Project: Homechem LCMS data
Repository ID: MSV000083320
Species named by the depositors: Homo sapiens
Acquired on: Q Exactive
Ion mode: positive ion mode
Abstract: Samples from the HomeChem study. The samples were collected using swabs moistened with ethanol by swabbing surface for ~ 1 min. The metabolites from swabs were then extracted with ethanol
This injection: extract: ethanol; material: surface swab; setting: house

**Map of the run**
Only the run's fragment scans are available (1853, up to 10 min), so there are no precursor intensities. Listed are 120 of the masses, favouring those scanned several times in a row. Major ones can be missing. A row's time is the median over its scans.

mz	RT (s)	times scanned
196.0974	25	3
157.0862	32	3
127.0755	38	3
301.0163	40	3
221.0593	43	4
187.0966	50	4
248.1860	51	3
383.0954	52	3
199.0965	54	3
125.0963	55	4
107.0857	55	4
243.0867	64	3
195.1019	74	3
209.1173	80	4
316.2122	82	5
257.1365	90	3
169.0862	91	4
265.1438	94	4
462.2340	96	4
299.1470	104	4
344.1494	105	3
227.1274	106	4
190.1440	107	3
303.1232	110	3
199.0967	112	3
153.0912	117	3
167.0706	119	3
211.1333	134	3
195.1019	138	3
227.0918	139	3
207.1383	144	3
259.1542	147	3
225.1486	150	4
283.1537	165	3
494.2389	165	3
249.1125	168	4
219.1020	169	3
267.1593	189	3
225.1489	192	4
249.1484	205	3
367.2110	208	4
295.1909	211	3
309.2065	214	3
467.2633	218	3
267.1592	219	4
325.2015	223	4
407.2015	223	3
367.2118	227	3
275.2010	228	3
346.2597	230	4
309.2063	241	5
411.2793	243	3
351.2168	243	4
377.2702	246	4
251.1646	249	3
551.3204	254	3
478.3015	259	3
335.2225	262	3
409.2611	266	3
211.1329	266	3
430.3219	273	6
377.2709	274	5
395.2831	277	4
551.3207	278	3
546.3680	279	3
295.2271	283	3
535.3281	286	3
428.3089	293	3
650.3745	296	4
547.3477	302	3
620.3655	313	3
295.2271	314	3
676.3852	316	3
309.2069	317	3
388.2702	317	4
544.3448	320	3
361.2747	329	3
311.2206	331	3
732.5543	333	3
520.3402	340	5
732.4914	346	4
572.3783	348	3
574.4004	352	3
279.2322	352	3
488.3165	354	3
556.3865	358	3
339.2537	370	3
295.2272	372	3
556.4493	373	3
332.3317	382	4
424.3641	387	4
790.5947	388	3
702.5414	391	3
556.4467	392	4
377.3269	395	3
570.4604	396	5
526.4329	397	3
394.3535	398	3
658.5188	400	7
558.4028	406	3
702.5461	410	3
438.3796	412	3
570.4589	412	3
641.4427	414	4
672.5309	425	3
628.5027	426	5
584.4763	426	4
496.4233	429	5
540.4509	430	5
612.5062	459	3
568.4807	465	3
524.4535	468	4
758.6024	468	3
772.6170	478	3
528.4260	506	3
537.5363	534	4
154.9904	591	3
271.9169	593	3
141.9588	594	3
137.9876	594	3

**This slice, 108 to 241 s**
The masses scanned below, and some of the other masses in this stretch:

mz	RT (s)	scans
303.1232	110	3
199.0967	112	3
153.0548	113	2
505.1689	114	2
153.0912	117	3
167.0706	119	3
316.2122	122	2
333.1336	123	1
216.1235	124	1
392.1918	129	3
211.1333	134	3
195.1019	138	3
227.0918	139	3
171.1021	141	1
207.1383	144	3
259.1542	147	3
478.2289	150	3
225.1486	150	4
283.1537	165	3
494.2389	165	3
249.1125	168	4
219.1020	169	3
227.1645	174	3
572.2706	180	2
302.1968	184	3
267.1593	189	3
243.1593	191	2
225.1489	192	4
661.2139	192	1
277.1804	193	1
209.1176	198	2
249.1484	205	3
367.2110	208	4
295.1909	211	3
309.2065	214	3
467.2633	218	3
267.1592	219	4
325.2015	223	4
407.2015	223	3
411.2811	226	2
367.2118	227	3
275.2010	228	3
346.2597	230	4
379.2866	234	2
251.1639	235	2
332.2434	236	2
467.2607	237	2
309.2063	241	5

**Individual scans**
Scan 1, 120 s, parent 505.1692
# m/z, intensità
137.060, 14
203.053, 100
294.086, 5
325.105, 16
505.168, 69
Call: Level 2: Hovetrichoside A | C23H30O11 | [M+Na]+ | COc1cc(C(CO)C(OC2OC(CO)C(O)C(O)C2O)c2ccc(O)c(OC)c2)ccc1O Regioisomers cannot be ruled out by MS2.
Peaks:
137.060 = C8H9O2+
203.053 = C6H12NaO6+
325.105 = C17H18NaO5+
505.168 = precursor

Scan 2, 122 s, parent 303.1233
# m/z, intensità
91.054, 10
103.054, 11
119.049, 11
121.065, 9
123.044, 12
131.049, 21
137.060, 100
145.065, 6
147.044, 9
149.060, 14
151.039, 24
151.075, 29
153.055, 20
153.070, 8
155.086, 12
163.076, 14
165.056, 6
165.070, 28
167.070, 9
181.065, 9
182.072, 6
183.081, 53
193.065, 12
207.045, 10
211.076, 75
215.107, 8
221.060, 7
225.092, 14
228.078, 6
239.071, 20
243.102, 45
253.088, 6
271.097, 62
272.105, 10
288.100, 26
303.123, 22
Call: Composition C17H19O5+; not identified further. Confidence 1.00.
Peaks:
91.054 = C7H7+
103.054 = C8H7+
119.049 = C8H7O+
121.065 = C8H9O+
123.044 = C7H7O2+
131.049 = C9H7O+
137.060 = C8H9O2+
145.065 = C10H9O+
147.044 = C9H7O2+
149.060 = C9H9O2+
151.039 = C8H7O3+
151.075 = C9H11O2+
153.055 = C8H9O3+
153.070 = C12H9+
155.086 = C12H11+
163.076 = C10H11O2+
165.056 = C9H9O3+
165.070 = C13H9+
167.070 = C9H11O3+
181.065 = C13H9O+
183.081 = C13H11O+
193.065 = C14H9O+
211.076 = C14H11O2+ loss of C3H8O3
215.107 = C14H15O2+ loss of C3H4O3
221.060 = C15H9O2+
225.092 = C15H13O2+ loss of C2H6O3
239.071 = C15H11O3+
243.102 = C15H15O3+ loss of C2H4O2
271.097 = C16H15O4+ loss of CH4O
288.100 = C16H16O5+•
303.123 = precursor

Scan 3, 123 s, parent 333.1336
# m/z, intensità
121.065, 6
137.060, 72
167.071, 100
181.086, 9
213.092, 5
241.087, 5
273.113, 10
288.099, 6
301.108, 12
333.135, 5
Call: Composition C18H21O6+; not identified further. Confidence 1.00.
Peaks:
121.065 = C8H9O+
137.060 = C8H9O2+
167.071 = C9H11O3+
181.086 = C10H13O3+
213.092 = C14H13O2+
241.087 = C15H13O3+ loss of C3H8O3
273.113 = C16H17O4+ loss of C2H4O2
301.108 = C17H17O5+ loss of CH4O
333.135 = precursor

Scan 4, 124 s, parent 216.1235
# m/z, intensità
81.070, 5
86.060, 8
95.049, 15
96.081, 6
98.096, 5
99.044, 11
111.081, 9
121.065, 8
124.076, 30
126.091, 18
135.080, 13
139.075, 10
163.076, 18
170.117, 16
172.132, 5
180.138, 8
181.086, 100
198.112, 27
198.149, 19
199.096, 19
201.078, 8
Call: Composition C10H18NO4+; not identified further. Confidence 1.00.
Peaks:
81.070 = C6H9+
86.060 = C4H8NO+
95.049 = C6H7O+
96.081 = C6H10N+
98.096 = C6H12N+
99.044 = C5H7O2+
111.081 = C7H11O+
121.065 = C8H9O+
124.076 = C7H10NO+ loss of C3H8O3
126.091 = C7H12NO+ loss of C3H6O3
139.075 = C8H11O2+ loss of C2H7NO2
163.076 = C10H11O2+ loss of 2 H2O + NH3
170.117 = C9H16NO2+ loss of CH2O2
181.086 = C10H13O3+ loss of H2O + NH3
198.112 = C10H16NO3+ loss of H2O
199.096 = C10H15O4+ loss of NH3

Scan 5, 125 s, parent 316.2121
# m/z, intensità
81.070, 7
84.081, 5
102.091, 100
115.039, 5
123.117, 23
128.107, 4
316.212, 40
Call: C16H30NO5+; most likely C16H29NO5 as [M+H]+. No structure assigned. Confidence 0.91. Likely class: Fatty Acyls.
Ranked candidates for C16H29NO5 [M+H]+:
COC(=O)CCC(=O)OCCN1C(C)(C)CC(O)CC1(C)C: 11%
CC1(C)CC(OC(=O)CCCC(=O)O)CC(C)(C)N1CCO (in silico): 3%
COC(=O)CCC(=O)OC1CC(C)(C)N(CCO)C(C)(C)C1 (in silico): 3%
none of these: 83%
Peaks:
81.070 = C6H9+
84.081 = C5H10N+
102.091 = C5H12NO+
115.039 = C5H7O3+
123.117 = C9H15+
128.107 = C7H14NO+
316.212 = precursor

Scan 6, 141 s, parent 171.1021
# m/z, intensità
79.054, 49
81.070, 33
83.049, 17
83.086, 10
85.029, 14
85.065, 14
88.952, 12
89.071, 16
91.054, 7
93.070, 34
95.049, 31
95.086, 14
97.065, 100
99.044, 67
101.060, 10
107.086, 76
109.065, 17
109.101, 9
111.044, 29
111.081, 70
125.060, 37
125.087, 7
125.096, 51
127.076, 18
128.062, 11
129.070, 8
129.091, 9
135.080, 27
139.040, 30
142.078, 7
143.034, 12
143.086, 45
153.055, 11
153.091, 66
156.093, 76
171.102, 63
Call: C9H15O3+; most likely C9H14O3 as [M+H]+. No structure assigned. Confidence 0.80.
Peaks:
79.054 = C6H7+ loss of C3H8O3
81.070 = C6H9+ loss of C3H6O3
83.049 = C5H7O+ loss of C4H8O2
83.086 = C6H11+ loss of C3H4O3
85.029 = C4H5O2+ loss of C5H10O
85.065 = C5H9O+ loss of C4H6O2
91.054 = C7H7+
93.070 = C7H9+ loss of C2H6O3
95.049 = C6H7O+ loss of C3H8O2
95.086 = C7H11+ loss of C2H4O3
97.065 = C6H9O+ loss of C3H6O2
99.044 = C5H7O2+ loss of C4H8O
101.060 = C5H9O2+ loss of C4H6O
107.086 = C8H11+ loss of CH2O2 + H2O
109.065 = C7H9O+ loss of C2H6O2
109.101 = C8H13+ loss of CH2O3
111.044 = C6H7O2+ loss of C3H8O
111.081 = C7H11O+ loss of C2H4O2
125.060 = C7H9O2+ loss of C2H6O
127.076 = C7H11O2+ loss of C2H4O
129.091 = C7H13O2+ loss of C2H2O
153.091 = C9H13O2+ loss of H2O
171.102 = precursor

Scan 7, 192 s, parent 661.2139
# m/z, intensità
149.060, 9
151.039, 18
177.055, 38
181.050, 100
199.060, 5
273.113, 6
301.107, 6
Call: Composition C32H37O15+; not identified further. Confidence 0.98.
Peaks:
149.060 = C9H9O2+
151.039 = C8H7O3+
177.055 = C10H9O3+
181.050 = C9H9O4+
199.060 = C9H11O5+
273.113 = C16H17O4+
301.107 = C17H17O5+

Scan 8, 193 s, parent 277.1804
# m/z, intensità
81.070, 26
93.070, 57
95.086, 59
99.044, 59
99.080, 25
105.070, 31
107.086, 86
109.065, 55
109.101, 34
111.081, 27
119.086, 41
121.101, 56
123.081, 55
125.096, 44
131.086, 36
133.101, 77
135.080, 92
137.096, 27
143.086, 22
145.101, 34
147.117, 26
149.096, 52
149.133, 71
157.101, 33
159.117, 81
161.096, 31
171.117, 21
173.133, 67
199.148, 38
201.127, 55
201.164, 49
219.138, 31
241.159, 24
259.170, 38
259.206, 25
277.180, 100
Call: Composition C17H25O3+; not identified further. Confidence 1.00.
Peaks:
81.070 = C6H9+
93.070 = C7H9+
95.086 = C7H11+
99.044 = C5H7O2+
99.080 = C6H11O+
105.070 = C8H9+
107.086 = C8H11+
109.065 = C7H9O+
109.101 = C8H13+
111.081 = C7H11O+
119.086 = C9H11+
131.086 = C10H11+
137.096 = C9H13O+
143.086 = C11H11+
145.101 = C11H13+
147.117 = C11H15+
149.096 = C10H13O+
149.133 = C11H17+
157.101 = C12H13+
159.117 = C12H15+
161.096 = C11H13O+
171.117 = C13H15+
173.133 = C13H17+
199.148 = C15H19+ loss of C2H6O3
201.127 = C14H17O+ loss of C3H8O2
201.164 = C15H21+ loss of C2H4O3
219.138 = C14H19O2+ loss of C3H6O
241.159 = C17H21O+ loss of 2 H2O
259.170 = C17H23O2+ loss of H2O
277.180 = precursor

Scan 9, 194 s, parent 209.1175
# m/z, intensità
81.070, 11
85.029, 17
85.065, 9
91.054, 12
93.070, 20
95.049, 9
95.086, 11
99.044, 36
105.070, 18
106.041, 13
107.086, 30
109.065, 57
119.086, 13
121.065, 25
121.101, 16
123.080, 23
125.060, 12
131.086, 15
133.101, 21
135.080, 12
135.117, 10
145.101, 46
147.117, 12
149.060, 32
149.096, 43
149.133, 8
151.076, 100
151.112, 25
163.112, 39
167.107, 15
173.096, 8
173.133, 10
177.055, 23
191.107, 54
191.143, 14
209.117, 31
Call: Composition C12H17O3+; not identified further. Confidence 1.00.
Peaks:
81.070 = C6H9+
85.029 = C4H5O2+
85.065 = C5H9O+
91.054 = C7H7+
93.070 = C7H9+
95.049 = C6H7O+
95.086 = C7H11+
99.044 = C5H7O2+
105.070 = C8H9+
106.041 = C7H6O+•
107.086 = C8H11+
109.065 = C7H9O+
119.086 = C9H11+ loss of C3H6O3
121.065 = C8H9O+ loss of C4H8O2
125.060 = C7H9O2+ loss of C5H8O
131.086 = C10H11+ loss of C2H6O3
135.117 = C10H15+ loss of C2H2O3
145.101 = C11H13+ loss of CH2O2 + H2O
147.117 = C11H15+ loss of CH2O3
149.060 = C9H9O2+ loss of C3H8O
149.096 = C10H13O+ loss of C2H4O2
151.076 = C9H11O2+ loss of C3H6O
151.112 = C10H15O+ loss of C2H2O2
163.112 = C11H15O+ loss of CH2O2
167.107 = C10H15O2+ loss of C2H2O
173.096 = C12H13O+ loss of 2 H2O
191.107 = C12H15O2+ loss of H2O
209.117 = precursor

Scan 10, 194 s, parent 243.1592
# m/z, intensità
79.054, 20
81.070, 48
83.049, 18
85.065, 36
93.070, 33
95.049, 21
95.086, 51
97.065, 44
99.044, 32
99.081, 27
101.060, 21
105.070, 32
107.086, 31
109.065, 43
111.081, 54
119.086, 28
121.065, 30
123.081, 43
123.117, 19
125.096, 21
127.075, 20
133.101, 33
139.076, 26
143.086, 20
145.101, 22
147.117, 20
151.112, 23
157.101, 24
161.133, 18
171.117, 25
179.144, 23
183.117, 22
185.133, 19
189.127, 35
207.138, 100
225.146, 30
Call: C13H23O4+; most likely C13H22O4 as [M+H]+. No structure assigned. Confidence 0.85.
Peaks:
79.054 = C6H7+
81.070 = C6H9+
83.049 = C5H7O+
85.065 = C5H9O+
93.070 = C7H9+
95.049 = C6H7O+
95.086 = C7H11+
97.065 = C6H9O+
99.044 = C5H7O2+
99.081 = C6H11O+
101.060 = C5H9O2+
105.070 = C8H9+
107.086 = C8H11+
109.065 = C7H9O+
111.081 = C7H11O+
119.086 = C9H11+
121.065 = C8H9O+
123.117 = C9H15+
127.075 = C7H11O2+
139.076 = C8H11O2+
143.086 = C11H11+
145.101 = C11H13+
147.117 = C11H15+
151.112 = C10H15O+ loss of C3H8O3
157.101 = C12H13+
161.133 = C12H17+
171.117 = C13H15+
179.144 = C12H19O+ loss of CH2O2 + H2O
189.127 = C13H17O+ loss of 3 H2O
207.138 = C13H19O2+ loss of 2 H2O

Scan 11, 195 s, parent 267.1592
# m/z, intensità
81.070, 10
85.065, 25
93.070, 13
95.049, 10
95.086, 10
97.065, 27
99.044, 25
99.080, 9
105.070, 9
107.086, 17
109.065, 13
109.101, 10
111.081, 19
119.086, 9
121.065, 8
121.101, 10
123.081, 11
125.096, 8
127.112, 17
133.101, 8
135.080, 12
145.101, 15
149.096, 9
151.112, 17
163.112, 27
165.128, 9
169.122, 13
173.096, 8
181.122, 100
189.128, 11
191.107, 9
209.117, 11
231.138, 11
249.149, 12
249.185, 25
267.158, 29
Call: Composition C15H23O4+; not identified further. Possibly formed in the source. Confidence 1.00.
Peaks:
81.070 = C6H9+
85.065 = C5H9O+
93.070 = C7H9+
95.049 = C6H7O+
95.086 = C7H11+
97.065 = C6H9O+
99.044 = C5H7O2+
99.080 = C6H11O+
105.070 = C8H9+
107.086 = C8H11+
109.065 = C7H9O+
109.101 = C8H13+
111.081 = C7H11O+
119.086 = C9H11+
121.065 = C8H9O+
127.112 = C8H15O+
145.101 = C11H13+
149.096 = C10H13O+
151.112 = C10H15O+
163.112 = C11H15O+
165.128 = C11H17O+
169.122 = C10H17O2+ loss of C5H6O2
173.096 = C12H13O+
181.122 = C11H17O2+ loss of C4H6O2
189.128 = C13H17O+ loss of C2H6O3
191.107 = C12H15O2+ loss of C3H8O2
209.117 = C12H17O3+ loss of C3H6O
231.138 = C15H19O2+ loss of 2 H2O
249.149 = C15H21O3+ loss of H2O
267.158 = precursor

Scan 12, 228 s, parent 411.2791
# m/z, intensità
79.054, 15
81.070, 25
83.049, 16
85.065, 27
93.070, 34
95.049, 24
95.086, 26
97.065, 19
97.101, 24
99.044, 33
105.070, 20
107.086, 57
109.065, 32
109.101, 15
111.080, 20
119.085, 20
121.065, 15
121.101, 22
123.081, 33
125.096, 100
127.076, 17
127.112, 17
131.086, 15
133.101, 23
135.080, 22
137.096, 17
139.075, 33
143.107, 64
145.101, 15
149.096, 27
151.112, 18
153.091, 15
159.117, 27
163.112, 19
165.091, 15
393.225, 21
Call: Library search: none. Formula: undetermined. Small ions: 163.112 C11H15O+, 159.117 C12H15+, 151.112 C10H15O+, 149.096 C10H13O+, 145.101 C11H13+, 143.107 C8H15O2+, 137.096 C9H13O+, 131.086 C10H11+, 127.112 C8H15O+, 127.076 C7H11O2+, 121.065 C8H9O+, 119.085 C9H11+, 111.080 C7H11O+, 109.101 C8H13+, 109.065 C7H9O+, 107.086 C8H11+, 105.070 C8H9+, 99.044 C5H7O2+, 97.101 C7H13+, 97.065 C6H9O+, 95.086 C7H11+, 95.049 C6H7O+, 93.070 C7H9+, 85.065 C5H9O+, 83.049 C5H7O+, 81.070 C6H9+, 79.054 C6H7+.

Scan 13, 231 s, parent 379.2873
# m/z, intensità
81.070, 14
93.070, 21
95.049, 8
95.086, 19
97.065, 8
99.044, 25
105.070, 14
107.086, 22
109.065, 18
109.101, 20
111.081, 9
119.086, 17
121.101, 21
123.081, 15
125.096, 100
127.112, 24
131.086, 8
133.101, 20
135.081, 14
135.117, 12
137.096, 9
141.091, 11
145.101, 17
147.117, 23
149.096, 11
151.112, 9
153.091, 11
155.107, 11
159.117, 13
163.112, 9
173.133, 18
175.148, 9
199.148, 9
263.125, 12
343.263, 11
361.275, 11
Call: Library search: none. Candidate ion formulas, none certain: C20H43O4S+ 0.86. Top candidate: [M+H]+ of C20H42O4S. Assuming C20H43O4S+: fragment formulas: 175.148 C13H19+, 173.133 C13H17+, 163.112 C11H15O+, 159.117 C12H15+, 155.107 C9H15O2+, 153.091 C9H13O2+, 151.112 C10H15O+, 149.096 C10H13O+, 147.117 C11H15+, 145.101 C11H13+, 141.091 C8H13O2+, 137.096 C9H13O+, 135.117 C10H15+, 131.086 C10H11+, 127.112 C8H15O+, 119.086 C9H11+, 111.081 C7H11O+, 109.101 C8H13+, 109.065 C7H9O+, 107.086 C8H11+, 105.070 C8H9+, 99.044 C5H7O2+, 97.065 C6H9O+, 95.086 C7H11+, 95.049 C6H7O+, 93.070 C7H9+, 81.070 C6H9+.

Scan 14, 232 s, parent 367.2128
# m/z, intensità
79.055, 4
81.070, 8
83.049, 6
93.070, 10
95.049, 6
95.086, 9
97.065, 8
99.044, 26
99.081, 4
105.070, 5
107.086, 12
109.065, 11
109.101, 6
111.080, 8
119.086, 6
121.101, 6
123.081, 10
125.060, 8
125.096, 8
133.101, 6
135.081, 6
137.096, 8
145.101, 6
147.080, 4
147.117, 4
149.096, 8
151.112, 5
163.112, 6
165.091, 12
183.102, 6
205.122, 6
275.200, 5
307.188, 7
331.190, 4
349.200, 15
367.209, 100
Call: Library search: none. Formula: undetermined. Small ions: 163.112 C11H15O+, 151.112 C10H15O+, 149.096 C10H13O+, 147.117 C11H15+, 145.101 C11H13+, 137.096 C9H13O+, 125.060 C7H9O2+, 119.086 C9H11+, 111.080 C7H11O+, 109.101 C8H13+, 109.065 C7H9O+, 107.086 C8H11+, 105.070 C8H9+, 99.081 C6H11O+, 99.044 C5H7O2+, 97.065 C6H9O+, 95.086 C7H11+, 95.049 C6H7O+, 93.070 C7H9+, 83.049 C5H7O+, 81.070 C6H9+, 79.055 C6H7+.

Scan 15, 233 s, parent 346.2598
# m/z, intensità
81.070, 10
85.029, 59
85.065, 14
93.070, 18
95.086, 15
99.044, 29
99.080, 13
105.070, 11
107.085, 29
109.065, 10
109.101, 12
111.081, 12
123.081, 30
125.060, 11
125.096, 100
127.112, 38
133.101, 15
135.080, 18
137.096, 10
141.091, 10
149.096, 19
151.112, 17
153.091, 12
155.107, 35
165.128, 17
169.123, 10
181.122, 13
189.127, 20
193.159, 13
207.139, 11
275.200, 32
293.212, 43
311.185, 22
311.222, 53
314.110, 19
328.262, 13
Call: C18H36NO5+; most likely C18H32O5 as [M+NH4]+. No structure assigned. Confidence 0.86.
Peaks:
81.070 = C6H9+
85.029 = C4H5O2+
85.065 = C5H9O+
93.070 = C7H9+
95.086 = C7H11+
99.044 = C5H7O2+
99.080 = C6H11O+
105.070 = C8H9+
107.085 = C8H11+
109.065 = C7H9O+
109.101 = C8H13+
111.081 = C7H11O+
125.060 = C7H9O2+
127.112 = C8H15O+
137.096 = C9H13O+
141.091 = C8H13O2+
149.096 = C10H13O+
151.112 = C10H15O+
153.091 = C9H13O2+
155.107 = C9H15O2+
165.128 = C11H17O+
169.123 = C10H17O2+
181.122 = C11H17O2+
189.127 = C13H17O+
275.200 = C18H27O2+
293.212 = C18H29O3+ loss of 2 H2O + NH3
311.222 = C18H31O4+ loss of H2O + NH3

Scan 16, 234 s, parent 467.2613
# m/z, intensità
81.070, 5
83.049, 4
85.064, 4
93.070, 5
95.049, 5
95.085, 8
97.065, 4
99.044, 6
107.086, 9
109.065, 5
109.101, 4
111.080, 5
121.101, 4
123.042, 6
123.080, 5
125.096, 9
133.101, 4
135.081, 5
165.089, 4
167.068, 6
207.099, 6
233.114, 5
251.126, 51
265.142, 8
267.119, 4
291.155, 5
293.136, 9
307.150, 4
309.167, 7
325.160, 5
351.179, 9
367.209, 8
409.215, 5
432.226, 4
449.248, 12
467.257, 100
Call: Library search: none. Candidate ion formulas, none certain: C23H40NaO8+ 0.23. Small ions: 109.101 C8H13+, 109.065 C7H9O+, 107.086 C8H11+, 99.044 C5H7O2+, 95.085 C7H11+, 95.049 C6H7O+, 93.070 C7H9+, 83.049 C5H7O+, 81.070 C6H9+.

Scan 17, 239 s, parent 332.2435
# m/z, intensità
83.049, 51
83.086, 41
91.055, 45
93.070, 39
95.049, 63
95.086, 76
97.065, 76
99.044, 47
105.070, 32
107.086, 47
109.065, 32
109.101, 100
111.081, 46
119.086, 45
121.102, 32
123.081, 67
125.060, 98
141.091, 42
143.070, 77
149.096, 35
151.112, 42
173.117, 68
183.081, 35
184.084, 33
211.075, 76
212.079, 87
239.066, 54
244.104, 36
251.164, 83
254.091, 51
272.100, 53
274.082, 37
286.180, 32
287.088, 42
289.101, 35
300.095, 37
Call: Best ion formula, uncertain: C17H34NO5+. Confidence 0.51.
Peaks:
83.049 = C5H7O+
83.086 = C6H11+
91.055 = C7H7+
93.070 = C7H9+
95.049 = C6H7O+
95.086 = C7H11+
97.065 = C6H9O+
99.044 = C5H7O2+
105.070 = C8H9+
107.086 = C8H11+
109.065 = C7H9O+
109.101 = C8H13+
111.081 = C7H11O+
119.086 = C9H11+
125.060 = C7H9O2+
141.091 = C8H13O2+
143.070 = C7H11O3+
149.096 = C10H13O+
151.112 = C10H15O+
173.117 = C9H17O3+
251.164 = C15H23O3+

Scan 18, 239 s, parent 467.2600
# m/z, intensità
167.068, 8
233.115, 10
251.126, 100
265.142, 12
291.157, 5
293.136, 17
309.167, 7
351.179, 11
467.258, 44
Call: Best ion formula, uncertain: C23H40NaO8+. This scan alone may not settle the call. Confidence 0.67.
Peaks:
167.068 = C7H12NaO3+
233.115 = C12H18NaO3+
251.126 = C12H20NaO4+
265.142 = C13H22NaO4+
291.157 = C15H24NaO4+
293.136 = C14H22NaO5+
309.167 = C15H26NaO5+
351.179 = C17H28NaO6+
467.258 = precursor

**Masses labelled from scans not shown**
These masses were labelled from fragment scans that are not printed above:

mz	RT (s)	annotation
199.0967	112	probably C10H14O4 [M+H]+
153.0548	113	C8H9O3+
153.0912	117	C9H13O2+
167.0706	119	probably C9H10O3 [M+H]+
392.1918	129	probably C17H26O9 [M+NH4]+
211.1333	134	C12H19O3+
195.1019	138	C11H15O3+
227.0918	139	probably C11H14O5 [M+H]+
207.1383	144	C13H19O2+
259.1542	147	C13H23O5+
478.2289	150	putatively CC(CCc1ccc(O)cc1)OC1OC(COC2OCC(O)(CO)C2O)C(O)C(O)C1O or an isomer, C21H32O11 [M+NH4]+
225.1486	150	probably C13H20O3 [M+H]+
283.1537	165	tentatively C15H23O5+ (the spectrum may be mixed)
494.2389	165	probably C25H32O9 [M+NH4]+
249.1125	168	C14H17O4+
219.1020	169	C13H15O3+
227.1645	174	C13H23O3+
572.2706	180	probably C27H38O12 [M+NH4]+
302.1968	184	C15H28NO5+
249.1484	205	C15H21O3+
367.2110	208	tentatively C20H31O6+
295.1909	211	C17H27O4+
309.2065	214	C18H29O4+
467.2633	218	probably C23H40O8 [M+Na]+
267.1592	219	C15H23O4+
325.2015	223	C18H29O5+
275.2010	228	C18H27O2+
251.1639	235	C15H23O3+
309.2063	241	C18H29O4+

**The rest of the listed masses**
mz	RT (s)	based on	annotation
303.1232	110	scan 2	C17H19O5+
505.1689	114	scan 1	putatively Hovetrichoside A or an isomer, C23H30O11 [M+Na]+
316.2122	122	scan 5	probably C16H29NO5 [M+H]+
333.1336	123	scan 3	C18H21O6+
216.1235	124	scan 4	C10H18NO4+
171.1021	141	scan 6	probably C9H14O3 [M+H]+
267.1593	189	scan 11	C15H23O4+
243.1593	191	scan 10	probably C13H22O4 [M+H]+
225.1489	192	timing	probably [M+H-H2O]+ of the molecule that gives 243.1593 (C13H22O4)
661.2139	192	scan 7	C32H37O15+
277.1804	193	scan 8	C17H25O3+
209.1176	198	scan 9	C12H17O3+
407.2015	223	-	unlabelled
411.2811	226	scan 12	unlabelled
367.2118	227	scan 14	unlabelled
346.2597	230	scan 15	probably C18H32O5 [M+NH4]+
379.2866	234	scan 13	unlabelled
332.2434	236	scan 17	tentatively C17H34NO5+
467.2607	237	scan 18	tentatively C23H40NaO8+

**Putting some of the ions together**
- At 191 s, 2 masses probably come from one molecule, C13H22O4: 243.1593 [M+H]+ and 225.1489 [M+H-H2O]+.